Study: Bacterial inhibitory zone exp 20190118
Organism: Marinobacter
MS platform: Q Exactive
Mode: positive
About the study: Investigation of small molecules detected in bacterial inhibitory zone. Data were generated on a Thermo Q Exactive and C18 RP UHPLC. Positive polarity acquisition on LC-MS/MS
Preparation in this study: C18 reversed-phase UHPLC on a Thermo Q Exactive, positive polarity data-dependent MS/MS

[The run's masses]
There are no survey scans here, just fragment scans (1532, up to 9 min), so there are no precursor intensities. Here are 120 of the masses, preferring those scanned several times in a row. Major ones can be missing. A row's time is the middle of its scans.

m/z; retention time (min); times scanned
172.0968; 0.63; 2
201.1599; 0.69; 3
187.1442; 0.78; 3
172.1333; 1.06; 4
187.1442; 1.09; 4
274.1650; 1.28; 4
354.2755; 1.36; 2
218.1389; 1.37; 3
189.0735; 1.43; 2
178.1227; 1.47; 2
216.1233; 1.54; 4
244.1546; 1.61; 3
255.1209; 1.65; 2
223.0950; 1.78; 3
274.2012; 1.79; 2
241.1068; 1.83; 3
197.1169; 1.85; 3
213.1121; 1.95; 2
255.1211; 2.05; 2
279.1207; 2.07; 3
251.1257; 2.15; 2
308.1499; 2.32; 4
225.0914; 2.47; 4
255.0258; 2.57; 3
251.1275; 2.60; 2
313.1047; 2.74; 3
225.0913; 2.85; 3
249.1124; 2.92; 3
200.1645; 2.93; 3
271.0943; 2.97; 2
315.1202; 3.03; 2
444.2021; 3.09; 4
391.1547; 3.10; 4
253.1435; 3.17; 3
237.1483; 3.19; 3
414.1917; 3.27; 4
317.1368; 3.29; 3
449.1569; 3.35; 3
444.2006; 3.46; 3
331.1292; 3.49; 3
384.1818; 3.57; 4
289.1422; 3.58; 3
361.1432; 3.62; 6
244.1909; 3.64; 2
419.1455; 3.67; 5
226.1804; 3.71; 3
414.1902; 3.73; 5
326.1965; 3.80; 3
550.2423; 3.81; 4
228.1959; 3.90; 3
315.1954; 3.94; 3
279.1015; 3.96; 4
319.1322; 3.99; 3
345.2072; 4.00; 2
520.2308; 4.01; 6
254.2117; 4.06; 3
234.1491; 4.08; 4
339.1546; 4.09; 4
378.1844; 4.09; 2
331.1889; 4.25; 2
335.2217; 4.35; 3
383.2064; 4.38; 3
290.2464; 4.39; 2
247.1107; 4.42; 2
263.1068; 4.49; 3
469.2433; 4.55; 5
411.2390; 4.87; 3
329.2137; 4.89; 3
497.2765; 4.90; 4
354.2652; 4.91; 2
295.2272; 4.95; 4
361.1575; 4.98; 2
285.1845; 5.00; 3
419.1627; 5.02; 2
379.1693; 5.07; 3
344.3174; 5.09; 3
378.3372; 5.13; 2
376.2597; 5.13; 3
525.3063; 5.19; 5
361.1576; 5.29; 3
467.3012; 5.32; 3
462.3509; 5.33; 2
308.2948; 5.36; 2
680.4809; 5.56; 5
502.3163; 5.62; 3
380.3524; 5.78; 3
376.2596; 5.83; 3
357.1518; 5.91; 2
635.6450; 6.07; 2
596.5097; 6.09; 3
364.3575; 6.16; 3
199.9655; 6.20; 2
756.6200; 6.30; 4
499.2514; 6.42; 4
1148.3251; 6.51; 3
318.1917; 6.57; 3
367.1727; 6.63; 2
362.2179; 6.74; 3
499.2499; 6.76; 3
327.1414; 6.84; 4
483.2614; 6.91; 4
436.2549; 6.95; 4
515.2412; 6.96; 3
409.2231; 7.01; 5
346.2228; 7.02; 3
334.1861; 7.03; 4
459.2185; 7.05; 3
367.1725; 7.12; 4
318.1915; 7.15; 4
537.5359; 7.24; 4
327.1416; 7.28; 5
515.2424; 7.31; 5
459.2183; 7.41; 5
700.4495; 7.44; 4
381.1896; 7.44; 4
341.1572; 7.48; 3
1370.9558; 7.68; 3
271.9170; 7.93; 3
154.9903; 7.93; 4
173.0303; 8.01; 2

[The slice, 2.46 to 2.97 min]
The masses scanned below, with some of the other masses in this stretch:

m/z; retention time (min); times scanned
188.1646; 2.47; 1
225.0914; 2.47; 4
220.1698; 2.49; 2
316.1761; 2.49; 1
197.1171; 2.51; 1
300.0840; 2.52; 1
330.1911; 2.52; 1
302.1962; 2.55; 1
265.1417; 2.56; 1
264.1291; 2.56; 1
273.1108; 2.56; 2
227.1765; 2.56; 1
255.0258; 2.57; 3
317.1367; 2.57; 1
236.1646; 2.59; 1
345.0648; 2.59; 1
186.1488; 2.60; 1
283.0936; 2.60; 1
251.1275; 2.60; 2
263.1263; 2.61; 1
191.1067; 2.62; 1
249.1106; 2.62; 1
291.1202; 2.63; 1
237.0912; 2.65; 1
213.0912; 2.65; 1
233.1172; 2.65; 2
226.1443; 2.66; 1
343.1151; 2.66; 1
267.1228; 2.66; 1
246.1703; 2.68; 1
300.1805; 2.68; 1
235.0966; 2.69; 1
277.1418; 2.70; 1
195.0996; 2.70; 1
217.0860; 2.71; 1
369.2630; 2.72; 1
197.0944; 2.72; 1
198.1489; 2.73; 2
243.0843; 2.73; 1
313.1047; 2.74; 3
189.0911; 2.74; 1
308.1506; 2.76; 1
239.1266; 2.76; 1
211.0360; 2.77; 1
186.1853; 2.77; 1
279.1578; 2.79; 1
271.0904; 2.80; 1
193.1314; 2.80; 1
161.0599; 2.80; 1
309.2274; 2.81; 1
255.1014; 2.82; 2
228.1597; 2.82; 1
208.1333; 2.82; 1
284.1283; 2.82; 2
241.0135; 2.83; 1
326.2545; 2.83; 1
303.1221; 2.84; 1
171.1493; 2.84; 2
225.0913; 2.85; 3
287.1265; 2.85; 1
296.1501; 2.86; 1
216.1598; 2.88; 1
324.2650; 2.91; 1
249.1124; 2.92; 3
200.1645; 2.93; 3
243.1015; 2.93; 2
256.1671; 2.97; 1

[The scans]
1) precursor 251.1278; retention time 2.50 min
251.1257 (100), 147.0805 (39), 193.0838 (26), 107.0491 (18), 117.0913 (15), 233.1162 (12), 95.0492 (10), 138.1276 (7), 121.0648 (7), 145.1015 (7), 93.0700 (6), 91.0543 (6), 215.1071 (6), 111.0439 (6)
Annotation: Ion formula C14H19O4+; adduct and structure open. (p = 1.00).
Fragment ions: m/z 91.0543 C7H7+; m/z 93.0700 C7H9+; m/z 95.0492 C6H7O+; m/z 107.0491 C7H7O+; m/z 111.0439 C6H7O2+; m/z 117.0913 C6H13O2+; m/z 121.0648 C8H9O+; m/z 145.1015 C11H13+; m/z 147.0805 C10H11O+; m/z 215.1071 C14H15O2+; m/z 233.1162 C14H17O3+; m/z 251.1257 C14H19O4+ precursor

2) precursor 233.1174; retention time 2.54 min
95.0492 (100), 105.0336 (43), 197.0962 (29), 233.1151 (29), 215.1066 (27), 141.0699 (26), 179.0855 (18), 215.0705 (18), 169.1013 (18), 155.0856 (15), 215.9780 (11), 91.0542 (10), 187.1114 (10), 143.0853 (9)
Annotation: Ion formula C14H17O3+; adduct and structure open. (p = 1.00). Likely class: Organooxygen compounds.
Fragment ions: m/z 91.0542 C7H7+; m/z 95.0492 C6H7O+; m/z 105.0336 C7H5O+; m/z 141.0699 C11H9+; m/z 143.0853 C11H11+; m/z 155.0856 C12H11+; m/z 169.1013 C13H13+; m/z 179.0855 C14H11+; m/z 187.1114 C13H15O+; m/z 197.0962 C14H13O+; m/z 215.1066 C14H15O2+; m/z 233.1151 C14H17O3+ precursor

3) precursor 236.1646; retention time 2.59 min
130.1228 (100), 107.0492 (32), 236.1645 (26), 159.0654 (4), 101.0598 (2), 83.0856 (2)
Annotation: C14H22NO2+; most likely C14H21NO2 as [M+H]+. No structure assigned. (p = 0.83).
Fragment ions: m/z 107.0492 C7H7O+; m/z 130.1228 C7H16NO+; m/z 236.1645 C14H22NO2+ precursor

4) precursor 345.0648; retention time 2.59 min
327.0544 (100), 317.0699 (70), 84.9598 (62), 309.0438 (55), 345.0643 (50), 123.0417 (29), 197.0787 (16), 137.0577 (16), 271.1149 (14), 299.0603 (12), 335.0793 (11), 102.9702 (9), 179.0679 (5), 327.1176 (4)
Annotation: Precursor loses H2O to 327.0544, CO to 317.0699, 2 H2O to 309.0438, CH2O2 to 299.0603. No confident formula. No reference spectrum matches.

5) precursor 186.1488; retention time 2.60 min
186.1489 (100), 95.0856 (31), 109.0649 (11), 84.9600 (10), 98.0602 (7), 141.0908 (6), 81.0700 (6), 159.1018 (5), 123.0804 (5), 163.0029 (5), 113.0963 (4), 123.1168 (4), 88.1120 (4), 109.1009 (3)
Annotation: Ion formula C10H20NO2+; adduct and structure open. (p = 1.00).
Fragment ions: m/z 81.0700 C6H9+; m/z 88.1120 C5H14N+; m/z 95.0856 C7H11+; m/z 98.0602 C5H8NO+; m/z 109.0649 C7H9O+; m/z 109.1009 C8H13+; m/z 113.0963 C7H13O+; m/z 123.0804 C8H11O+; m/z 123.1168 C9H15+; m/z 141.0908 C8H13O2+; m/z 186.1489 C10H20NO2+ precursor
Possible structures (probability): Atagabalin, CC1CC(CN)(CC(=O)O)CC1C as [M+H]+: 0.15; Geranic acid, CC(C)=CCCC(C)=CC(=O)O as [M+NH4]+: 0.04; none of these: 0.81

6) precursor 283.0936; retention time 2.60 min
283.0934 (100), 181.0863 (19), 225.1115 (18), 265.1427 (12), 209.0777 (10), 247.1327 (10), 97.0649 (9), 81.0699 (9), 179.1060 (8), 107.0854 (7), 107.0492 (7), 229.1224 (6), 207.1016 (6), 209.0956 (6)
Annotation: By mass alone: 81.0699 C6H9+. No confident formula. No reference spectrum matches.

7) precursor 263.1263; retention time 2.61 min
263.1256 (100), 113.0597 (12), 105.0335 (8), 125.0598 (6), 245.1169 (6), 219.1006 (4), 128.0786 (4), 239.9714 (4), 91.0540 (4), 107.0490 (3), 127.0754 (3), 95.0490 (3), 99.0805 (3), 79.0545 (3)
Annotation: Tentative composition C15H19O4+. (p = 0.81).
Fragment ions: m/z 79.0545 C6H7+; m/z 91.0540 C7H7+; m/z 95.0490 C6H7O+; m/z 99.0805 C6H11O+; m/z 105.0335 C7H5O+; m/z 107.0490 C7H7O+; m/z 113.0597 C6H9O2+; m/z 125.0598 C7H9O2+; m/z 127.0754 C7H11O2+; m/z 219.1006 C13H15O3+; m/z 245.1169 C15H17O3+; m/z 263.1256 C15H19O4+ precursor

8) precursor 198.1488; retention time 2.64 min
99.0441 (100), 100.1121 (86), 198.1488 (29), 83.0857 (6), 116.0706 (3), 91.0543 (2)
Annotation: C11H20NO2+; most likely C11H19NO2 as [M+H]+. No structure assigned. (p = 0.97).
Fragment ions: m/z 83.0857 C6H11+; m/z 99.0441 C5H7O2+; m/z 100.1121 C6H14N+; m/z 198.1488 C11H20NO2+ precursor
Possible structures for C11H19NO2 [M+H]+ (probability): N-cyclohexyl-4-oxopentanamide, CC(=O)CCC(=O)NC1CCCCC1: 0.36; none of these: 0.64

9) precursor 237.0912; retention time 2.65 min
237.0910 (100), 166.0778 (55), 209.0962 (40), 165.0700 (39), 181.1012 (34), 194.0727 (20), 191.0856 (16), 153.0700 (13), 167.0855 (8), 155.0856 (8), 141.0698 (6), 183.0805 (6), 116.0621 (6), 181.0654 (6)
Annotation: Ion formula C16H13O2+; adduct and structure open. (p = 1.00).
Fragment ions: m/z 141.0698 C11H9+; m/z 153.0700 C12H9+; m/z 155.0856 C12H11+; m/z 165.0700 C13H9+; m/z 167.0855 C13H11+; m/z 181.0654 C13H9O+; m/z 181.1012 C14H13+; m/z 183.0805 C13H11O+; m/z 191.0856 C15H11+; m/z 209.0962 C15H13O+; m/z 237.0910 C16H13O2+ precursor

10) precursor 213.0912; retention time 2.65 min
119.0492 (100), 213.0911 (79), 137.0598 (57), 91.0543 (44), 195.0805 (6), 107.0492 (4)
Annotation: Ion formula C14H13O2+; adduct and structure open. (p = 1.00).
Fragment ions: m/z 91.0543 C7H7+; m/z 107.0492 C7H7O+; m/z 119.0492 C8H7O+; m/z 137.0598 C8H9O2+; m/z 195.0805 C14H11O+; m/z 213.0911 C14H13O2+ precursor

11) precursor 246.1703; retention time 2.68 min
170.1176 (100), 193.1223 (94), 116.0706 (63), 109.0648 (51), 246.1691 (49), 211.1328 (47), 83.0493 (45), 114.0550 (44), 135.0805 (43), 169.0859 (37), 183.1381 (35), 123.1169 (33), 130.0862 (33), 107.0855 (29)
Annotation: Ion formula C12H24NO4+; adduct and structure open. (p = 1.00).
Fragment ions: m/z 83.0493 C5H7O+; m/z 107.0855 C8H11+; m/z 109.0648 C7H9O+; m/z 123.1169 C9H15+; m/z 135.0805 C9H11O+; m/z 169.0859 C9H13O3+; m/z 170.1176 C9H16NO2+; m/z 183.1381 C11H19O2+; m/z 193.1223 C12H17O2+; m/z 211.1328 C12H19O3+; m/z 246.1691 C12H24NO4+ precursor

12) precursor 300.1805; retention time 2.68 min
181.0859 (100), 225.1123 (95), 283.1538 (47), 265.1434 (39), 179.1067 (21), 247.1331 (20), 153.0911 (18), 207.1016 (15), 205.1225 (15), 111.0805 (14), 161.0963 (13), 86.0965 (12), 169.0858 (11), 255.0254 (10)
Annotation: C15H26NO5+; most likely C15H22O5 as [M+NH4]+. No structure assigned. (p = 1.00).
Fragment ions: m/z 111.0805 C7H11O+; m/z 153.0911 C9H13O2+; m/z 161.0963 C11H13O+; m/z 169.0858 C9H13O3+; m/z 179.1067 C11H15O2+; m/z 181.0859 C10H13O3+; m/z 205.1225 C13H17O2+; m/z 207.1016 C12H15O3+; m/z 225.1123 C12H17O4+; m/z 247.1331 C15H19O3+; m/z 265.1434 C15H21O4+; m/z 283.1538 C15H23O5+

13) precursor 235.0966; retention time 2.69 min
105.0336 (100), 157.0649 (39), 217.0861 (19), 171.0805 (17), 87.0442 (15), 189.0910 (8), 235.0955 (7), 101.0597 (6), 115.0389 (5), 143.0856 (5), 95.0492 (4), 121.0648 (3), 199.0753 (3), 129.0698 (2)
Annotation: C13H15O4+; most likely C13H14O4 as [M+H]+. No structure assigned. (p = 0.74).
Fragment ions: m/z 87.0442 C4H7O2+; m/z 95.0492 C6H7O+; m/z 101.0597 C5H9O2+; m/z 105.0336 C7H5O+; m/z 115.0389 C5H7O3+; m/z 143.0856 C11H11+; m/z 157.0649 C11H9O+; m/z 171.0805 C12H11O+; m/z 189.0910 C12H13O2+; m/z 217.0861 C13H13O3+; m/z 235.0955 C13H15O4+ precursor
Possible structures for C13H14O4 [M+H]+ (probability): 5,7-dioxo-7-phenylheptanoic acid, O=C(O)CCCC(=O)CC(=O)c1ccccc1: 0.10; 5-[(1R)-1-hydroxy-3-oxo-3-phenylpropyl]oxolan-2-one, O=C1CCC(C(O)CC(=O)c2ccccc2)O1: 0.05; none of these: 0.85

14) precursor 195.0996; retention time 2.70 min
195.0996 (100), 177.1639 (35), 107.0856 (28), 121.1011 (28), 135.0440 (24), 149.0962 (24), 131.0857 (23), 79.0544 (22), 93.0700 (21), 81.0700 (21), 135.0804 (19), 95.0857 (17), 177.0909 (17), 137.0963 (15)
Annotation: By mass alone: 95.0857 C7H11+, 81.0700 C6H9+. No confident formula. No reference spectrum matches.

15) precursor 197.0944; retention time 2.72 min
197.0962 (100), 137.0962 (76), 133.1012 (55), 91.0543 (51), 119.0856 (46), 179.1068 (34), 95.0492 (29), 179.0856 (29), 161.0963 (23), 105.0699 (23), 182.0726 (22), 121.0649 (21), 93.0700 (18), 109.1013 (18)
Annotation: Ion formula C14H13O+; adduct and structure open.

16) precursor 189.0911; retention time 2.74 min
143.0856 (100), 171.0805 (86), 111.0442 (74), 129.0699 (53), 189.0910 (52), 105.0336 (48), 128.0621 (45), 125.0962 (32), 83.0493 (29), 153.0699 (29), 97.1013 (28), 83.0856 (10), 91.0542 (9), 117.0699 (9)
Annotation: Ion formula C12H13O2+; adduct and structure open. (p = 1.00).
Fragment ions: m/z 83.0493 C5H7O+; m/z 91.0542 C7H7+; m/z 105.0336 C7H5O+; m/z 111.0442 C6H7O2+; m/z 117.0699 C9H9+; m/z 129.0699 C10H9+; m/z 143.0856 C11H11+; m/z 153.0699 C12H9+; m/z 171.0805 C12H11O+; m/z 189.0910 C12H13O2+ precursor

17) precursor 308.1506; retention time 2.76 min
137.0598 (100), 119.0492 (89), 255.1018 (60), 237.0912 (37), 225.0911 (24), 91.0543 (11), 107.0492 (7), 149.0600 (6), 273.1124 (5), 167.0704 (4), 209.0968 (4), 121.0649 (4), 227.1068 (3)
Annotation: C16H22NO5+; most likely C16H18O5 as [M+NH4]+. No structure assigned. (p = 0.89).
Fragment ions: m/z 91.0543 C7H7+; m/z 107.0492 C7H7O+; m/z 119.0492 C8H7O+; m/z 137.0598 C8H9O2+; m/z 149.0600 C9H9O2+; m/z 167.0704 C9H11O3+; m/z 209.0968 C15H13O+; m/z 225.0911 C15H13O2+; m/z 237.0912 C16H13O2+; m/z 255.1018 C16H15O3+; m/z 273.1124 C16H17O4+
Possible structures for C16H18O5 [M+NH4]+ (probability): OCc1cccc(COCc2cccc(CO)c2O)c1O: 0.10; none of these: 0.90

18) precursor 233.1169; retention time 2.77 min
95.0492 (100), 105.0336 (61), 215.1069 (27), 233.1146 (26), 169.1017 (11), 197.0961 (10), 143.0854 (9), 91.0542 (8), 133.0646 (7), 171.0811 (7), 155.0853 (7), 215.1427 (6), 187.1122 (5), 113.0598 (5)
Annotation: Ion formula C14H17O3+; adduct and structure open. (p = 1.00).
Fragment ions: m/z 91.0542 C7H7+; m/z 95.0492 C6H7O+; m/z 105.0336 C7H5O+; m/z 113.0598 C6H9O2+; m/z 133.0646 C9H9O+; m/z 143.0854 C11H11+; m/z 155.0853 C12H11+; m/z 169.1017 C13H13+; m/z 171.0811 C12H11O+; m/z 187.1122 C13H15O+; m/z 197.0961 C14H13O+; m/z 215.1069 C14H15O2+

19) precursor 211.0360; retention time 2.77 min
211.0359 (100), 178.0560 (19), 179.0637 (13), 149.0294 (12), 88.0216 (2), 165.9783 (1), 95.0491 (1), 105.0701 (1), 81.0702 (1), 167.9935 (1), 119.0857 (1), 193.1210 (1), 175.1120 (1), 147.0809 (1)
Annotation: Tentative composition C9H11N2S2+. (p = 0.84).
Fragment ions: m/z 88.0216 C3H6NS+; m/z 165.9783 C7H4NS2+; m/z 179.0637 C9H11N2S+; m/z 211.0359 C9H11N2S2+ precursor

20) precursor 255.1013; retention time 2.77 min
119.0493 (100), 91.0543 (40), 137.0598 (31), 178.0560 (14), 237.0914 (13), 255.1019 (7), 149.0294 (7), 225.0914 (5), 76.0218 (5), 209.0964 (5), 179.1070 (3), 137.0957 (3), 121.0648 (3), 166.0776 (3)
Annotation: Appears at about the same time as scan 17, and the two masses fit one molecule, C16H18O5, as [M+NH4]+ there and [M+H-2H2O]+ here. That would make the ion C16H15O3+.
Fragment ions: m/z 91.0543 C7H7+; m/z 119.0493 C8H7O+; m/z 137.0598 C8H9O2+; m/z 209.0964 C15H13O+; m/z 225.0914 C15H13O2+; m/z 237.0914 C16H13O2+; m/z 255.1019 C16H15O3+ precursor

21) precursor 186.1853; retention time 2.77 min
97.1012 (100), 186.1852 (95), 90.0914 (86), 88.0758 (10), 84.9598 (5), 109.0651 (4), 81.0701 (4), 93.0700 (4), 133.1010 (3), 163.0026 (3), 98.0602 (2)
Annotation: C11H24NO+; most likely C11H23NO as [M+H]+. No structure assigned. (p = 0.80).
Fragment ions: m/z 81.0701 C6H9+; m/z 88.0758 C4H10NO+; m/z 90.0914 C4H12NO+; m/z 97.1012 C7H13+; m/z 186.1852 C11H24NO+ precursor

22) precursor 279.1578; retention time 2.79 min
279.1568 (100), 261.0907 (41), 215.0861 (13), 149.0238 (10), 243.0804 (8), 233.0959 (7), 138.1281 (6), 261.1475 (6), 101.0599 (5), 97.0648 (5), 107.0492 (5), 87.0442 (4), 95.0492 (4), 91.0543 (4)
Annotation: Tentative composition C16H23O4+. This scan alone may not settle the call.

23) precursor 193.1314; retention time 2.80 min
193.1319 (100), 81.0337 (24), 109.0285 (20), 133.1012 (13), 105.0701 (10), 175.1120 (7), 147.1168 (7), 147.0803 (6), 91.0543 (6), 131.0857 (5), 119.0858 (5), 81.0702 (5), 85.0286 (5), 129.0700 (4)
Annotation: By mass alone: 81.0702 C6H9+. No confident formula. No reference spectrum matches.

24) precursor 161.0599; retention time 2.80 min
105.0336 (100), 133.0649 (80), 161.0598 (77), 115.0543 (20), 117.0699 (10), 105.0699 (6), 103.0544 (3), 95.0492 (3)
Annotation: Ion formula C10H9O2+; adduct and structure open. (p = 1.00).
Fragment ions: m/z 105.0336 C7H5O+; m/z 105.0699 C8H9+; m/z 115.0543 C9H7+; m/z 117.0699 C9H9+; m/z 133.0649 C9H9O+; m/z 161.0598 C10H9O2+ precursor

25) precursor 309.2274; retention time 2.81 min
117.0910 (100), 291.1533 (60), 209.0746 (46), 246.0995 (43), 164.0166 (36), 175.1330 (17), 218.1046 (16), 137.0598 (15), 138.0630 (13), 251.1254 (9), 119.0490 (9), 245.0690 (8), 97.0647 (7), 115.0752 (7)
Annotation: Ion formula C15H33O6+; adduct and structure open. This scan alone may not settle the call.

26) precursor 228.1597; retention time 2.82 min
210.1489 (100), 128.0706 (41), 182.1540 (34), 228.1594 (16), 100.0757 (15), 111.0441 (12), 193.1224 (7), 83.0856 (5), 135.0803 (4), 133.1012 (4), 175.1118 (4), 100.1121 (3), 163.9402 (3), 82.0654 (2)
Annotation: C12H22NO3+; most likely C12H21NO3 as [M+H]+. No structure assigned. (p = 0.99).
Fragment ions: m/z 83.0856 C6H11+; m/z 100.0757 C5H10NO+; m/z 111.0441 C6H7O2+; m/z 128.0706 C6H10NO2+; m/z 135.0803 C9H11O+; m/z 182.1540 C11H20NO+; m/z 193.1224 C12H17O2+; m/z 210.1489 C12H20NO2+; m/z 228.1594 C12H22NO3+ precursor
Possible structures for C12H21NO3 [M+H]+ (probability): 6-(cyclohexylamino)-6-oxohexanoic acid, O=C(O)CCCCC(=O)NC1CCCCC1: 0.10; none of these: 0.90

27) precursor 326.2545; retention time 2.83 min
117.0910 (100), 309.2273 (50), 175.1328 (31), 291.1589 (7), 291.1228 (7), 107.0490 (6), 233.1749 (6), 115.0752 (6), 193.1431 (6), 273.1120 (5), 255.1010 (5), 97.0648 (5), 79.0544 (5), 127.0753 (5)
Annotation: Tentatively PPG (5), CC(O)COC(C)COC(C)COC(C)COC(C)CO or a related isomer (C15H32O6, [M+NH4]+). (p = 0.54).
Fragment ions: m/z 79.0544 C6H7+; m/z 97.0648 C6H9O+; m/z 107.0490 C7H7O+; m/z 115.0752 C6H11O2+; m/z 117.0910 C6H13O2+; m/z 127.0753 C7H11O2+; m/z 175.1328 C9H19O3+; m/z 193.1431 C9H21O4+; m/z 233.1749 C12H25O4+; m/z 309.2273 C15H33O6+
Possible structures for C15H32O6 [M+NH4]+ (probability): PPG (5), CC(O)COC(C)COC(C)COC(C)COC(C)CO: 0.32; OCCCOCCCOCCCOCCCOCCCO: 0.22; CC(O)COCC(C)OCC(C)OCC(C)OCC(C)O (in silico): 0.06; CC(O)COC(C)COCC(C)OCC(C)OCC(C)O: 0.04; CC(O)COCC(C)OC(C)COCC(C)OC(C)CO: 0.03; none of these: 0.33

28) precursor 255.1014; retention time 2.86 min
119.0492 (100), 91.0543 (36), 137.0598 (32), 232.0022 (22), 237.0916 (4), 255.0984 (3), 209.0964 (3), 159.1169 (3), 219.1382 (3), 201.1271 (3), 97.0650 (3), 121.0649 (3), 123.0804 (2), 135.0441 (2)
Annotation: Appears at about the same time as scan 17, and the two masses fit one molecule, C16H18O5, as [M+NH4]+ there and [M+H-2H2O]+ here. That would make the ion C16H15O3+.
Fragment ions: m/z 91.0543 C7H7+; m/z 119.0492 C8H7O+; m/z 137.0598 C8H9O2+

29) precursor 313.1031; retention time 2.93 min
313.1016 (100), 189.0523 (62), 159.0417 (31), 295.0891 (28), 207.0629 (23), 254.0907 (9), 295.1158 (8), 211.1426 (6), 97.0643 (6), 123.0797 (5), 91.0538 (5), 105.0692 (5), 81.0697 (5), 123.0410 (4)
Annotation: Comes out with scan 17, and together they fit one molecule, C16H18O5, as [M+NH4]+ there and [M+Na]+ here. The ion is then C16H18NaO5+.
Fragment ions: m/z 81.0697 C6H9+; m/z 91.0538 C7H7+; m/z 97.0643 C6H9O+; m/z 105.0692 C8H9+; m/z 123.0410 C5H8NaO2+; m/z 123.0797 C8H11O+; m/z 159.0417 C8H8NaO2+; m/z 189.0523 C9H10NaO3+; m/z 207.0629 C9H12NaO4+; m/z 313.1016 C16H18NaO5+ precursor

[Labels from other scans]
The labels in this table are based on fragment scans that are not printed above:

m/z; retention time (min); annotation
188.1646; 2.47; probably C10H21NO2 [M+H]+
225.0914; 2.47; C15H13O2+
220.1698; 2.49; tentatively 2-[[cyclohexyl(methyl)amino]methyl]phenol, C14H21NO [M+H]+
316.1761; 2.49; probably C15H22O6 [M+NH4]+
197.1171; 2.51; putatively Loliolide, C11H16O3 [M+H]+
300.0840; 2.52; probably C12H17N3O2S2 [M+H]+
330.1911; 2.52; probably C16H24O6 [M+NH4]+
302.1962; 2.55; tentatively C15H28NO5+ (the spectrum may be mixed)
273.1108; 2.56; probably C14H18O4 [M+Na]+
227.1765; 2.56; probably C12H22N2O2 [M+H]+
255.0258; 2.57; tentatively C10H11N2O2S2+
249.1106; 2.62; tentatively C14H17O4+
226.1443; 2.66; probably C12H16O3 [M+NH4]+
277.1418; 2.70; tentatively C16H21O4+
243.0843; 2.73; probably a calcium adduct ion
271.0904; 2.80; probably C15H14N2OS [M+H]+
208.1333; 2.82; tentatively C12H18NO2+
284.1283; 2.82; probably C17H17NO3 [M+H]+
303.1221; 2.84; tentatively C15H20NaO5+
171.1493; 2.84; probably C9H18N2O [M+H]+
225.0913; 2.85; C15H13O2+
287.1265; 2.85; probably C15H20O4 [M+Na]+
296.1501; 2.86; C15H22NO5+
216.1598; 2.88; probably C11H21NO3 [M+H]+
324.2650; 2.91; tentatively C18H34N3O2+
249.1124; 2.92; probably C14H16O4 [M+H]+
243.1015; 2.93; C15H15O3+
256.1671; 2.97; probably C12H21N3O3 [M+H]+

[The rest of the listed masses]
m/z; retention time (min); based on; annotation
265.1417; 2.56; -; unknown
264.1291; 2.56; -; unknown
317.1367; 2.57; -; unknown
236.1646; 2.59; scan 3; probably C14H21NO2 [M+H]+
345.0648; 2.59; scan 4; unknown
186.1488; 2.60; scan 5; C10H20NO2+
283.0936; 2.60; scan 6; unknown
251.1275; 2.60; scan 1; C14H19O4+
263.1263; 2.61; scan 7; tentatively C15H19O4+
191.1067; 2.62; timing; probably [M+H-H2O]+ of the molecule that gives 226.1443 (C12H16O3)
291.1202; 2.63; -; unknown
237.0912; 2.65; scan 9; C16H13O2+
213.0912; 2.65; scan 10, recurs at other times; C14H13O2+ (perhaps background, or a peak's tail)
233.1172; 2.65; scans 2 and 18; C14H17O3+
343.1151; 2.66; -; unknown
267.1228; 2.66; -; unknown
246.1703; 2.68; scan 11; C12H24NO4+
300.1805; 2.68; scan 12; probably C15H22O5 [M+NH4]+
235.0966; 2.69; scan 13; probably C13H14O4 [M+H]+
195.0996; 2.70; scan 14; unknown
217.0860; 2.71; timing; probably [M+H-H2O]+ of the molecule that gives 235.0966 (C13H14O4)
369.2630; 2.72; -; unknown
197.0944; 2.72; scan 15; probably C14H13O+
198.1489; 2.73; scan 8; probably C11H19NO2 [M+H]+
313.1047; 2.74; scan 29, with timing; probably [M+Na]+ of the molecule that gives 308.1506 (C16H18O5)
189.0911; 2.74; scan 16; C12H13O2+
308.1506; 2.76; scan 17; probably C16H18O5 [M+NH4]+
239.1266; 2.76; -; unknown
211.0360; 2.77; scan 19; tentatively C9H11N2S2+
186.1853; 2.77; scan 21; probably C11H23NO [M+H]+
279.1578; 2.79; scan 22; tentatively C16H23O4+
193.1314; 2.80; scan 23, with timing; probably [M+Na]+ of the molecule that gives 171.1493 (C9H18N2O)
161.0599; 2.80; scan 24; C10H9O2+
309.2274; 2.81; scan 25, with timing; probably [M+H]+ of the molecule that gives 326.2545 (tentatively PPG (5) or an isomer), usually a lab contaminant
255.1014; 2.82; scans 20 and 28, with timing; probably [M+H-2H2O]+ of the molecule that gives 308.1506 (C16H18O5)
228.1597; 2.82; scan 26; probably C12H21NO3 [M+H]+
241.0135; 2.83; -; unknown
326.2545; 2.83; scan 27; tentatively PPG (5) or an isomer, C15H32O6 [M+NH4]+, usually a lab contaminant
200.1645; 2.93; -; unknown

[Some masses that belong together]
- At 2.66 min, 2 masses probably come from one molecule, C12H16O3: 226.1443 [M+NH4]+ and 191.1067 [M+H-H2O]+.
- At 2.69 min, 2 masses probably come from one molecule, C13H14O4: 235.0966 [M+H]+ and 217.0860 [M+H-H2O]+.
- At 2.76 min, 3 masses probably come from one molecule, C16H18O5: 308.1506 [M+NH4]+, 313.1047 [M+Na]+ and 255.1014 [M+H-2H2O]+.
- At 2.83 min, 2 masses probably come from one molecule, tentatively PPG (5) or an isomer (C15H32O6), usually a lab contaminant: 326.2545 [M+NH4]+ and 309.2274 [M+H]+.
- At 2.84 min, 2 masses probably come from one molecule, C9H18N2O: 171.1493 [M+H]+ and 193.1314 [M+Na]+.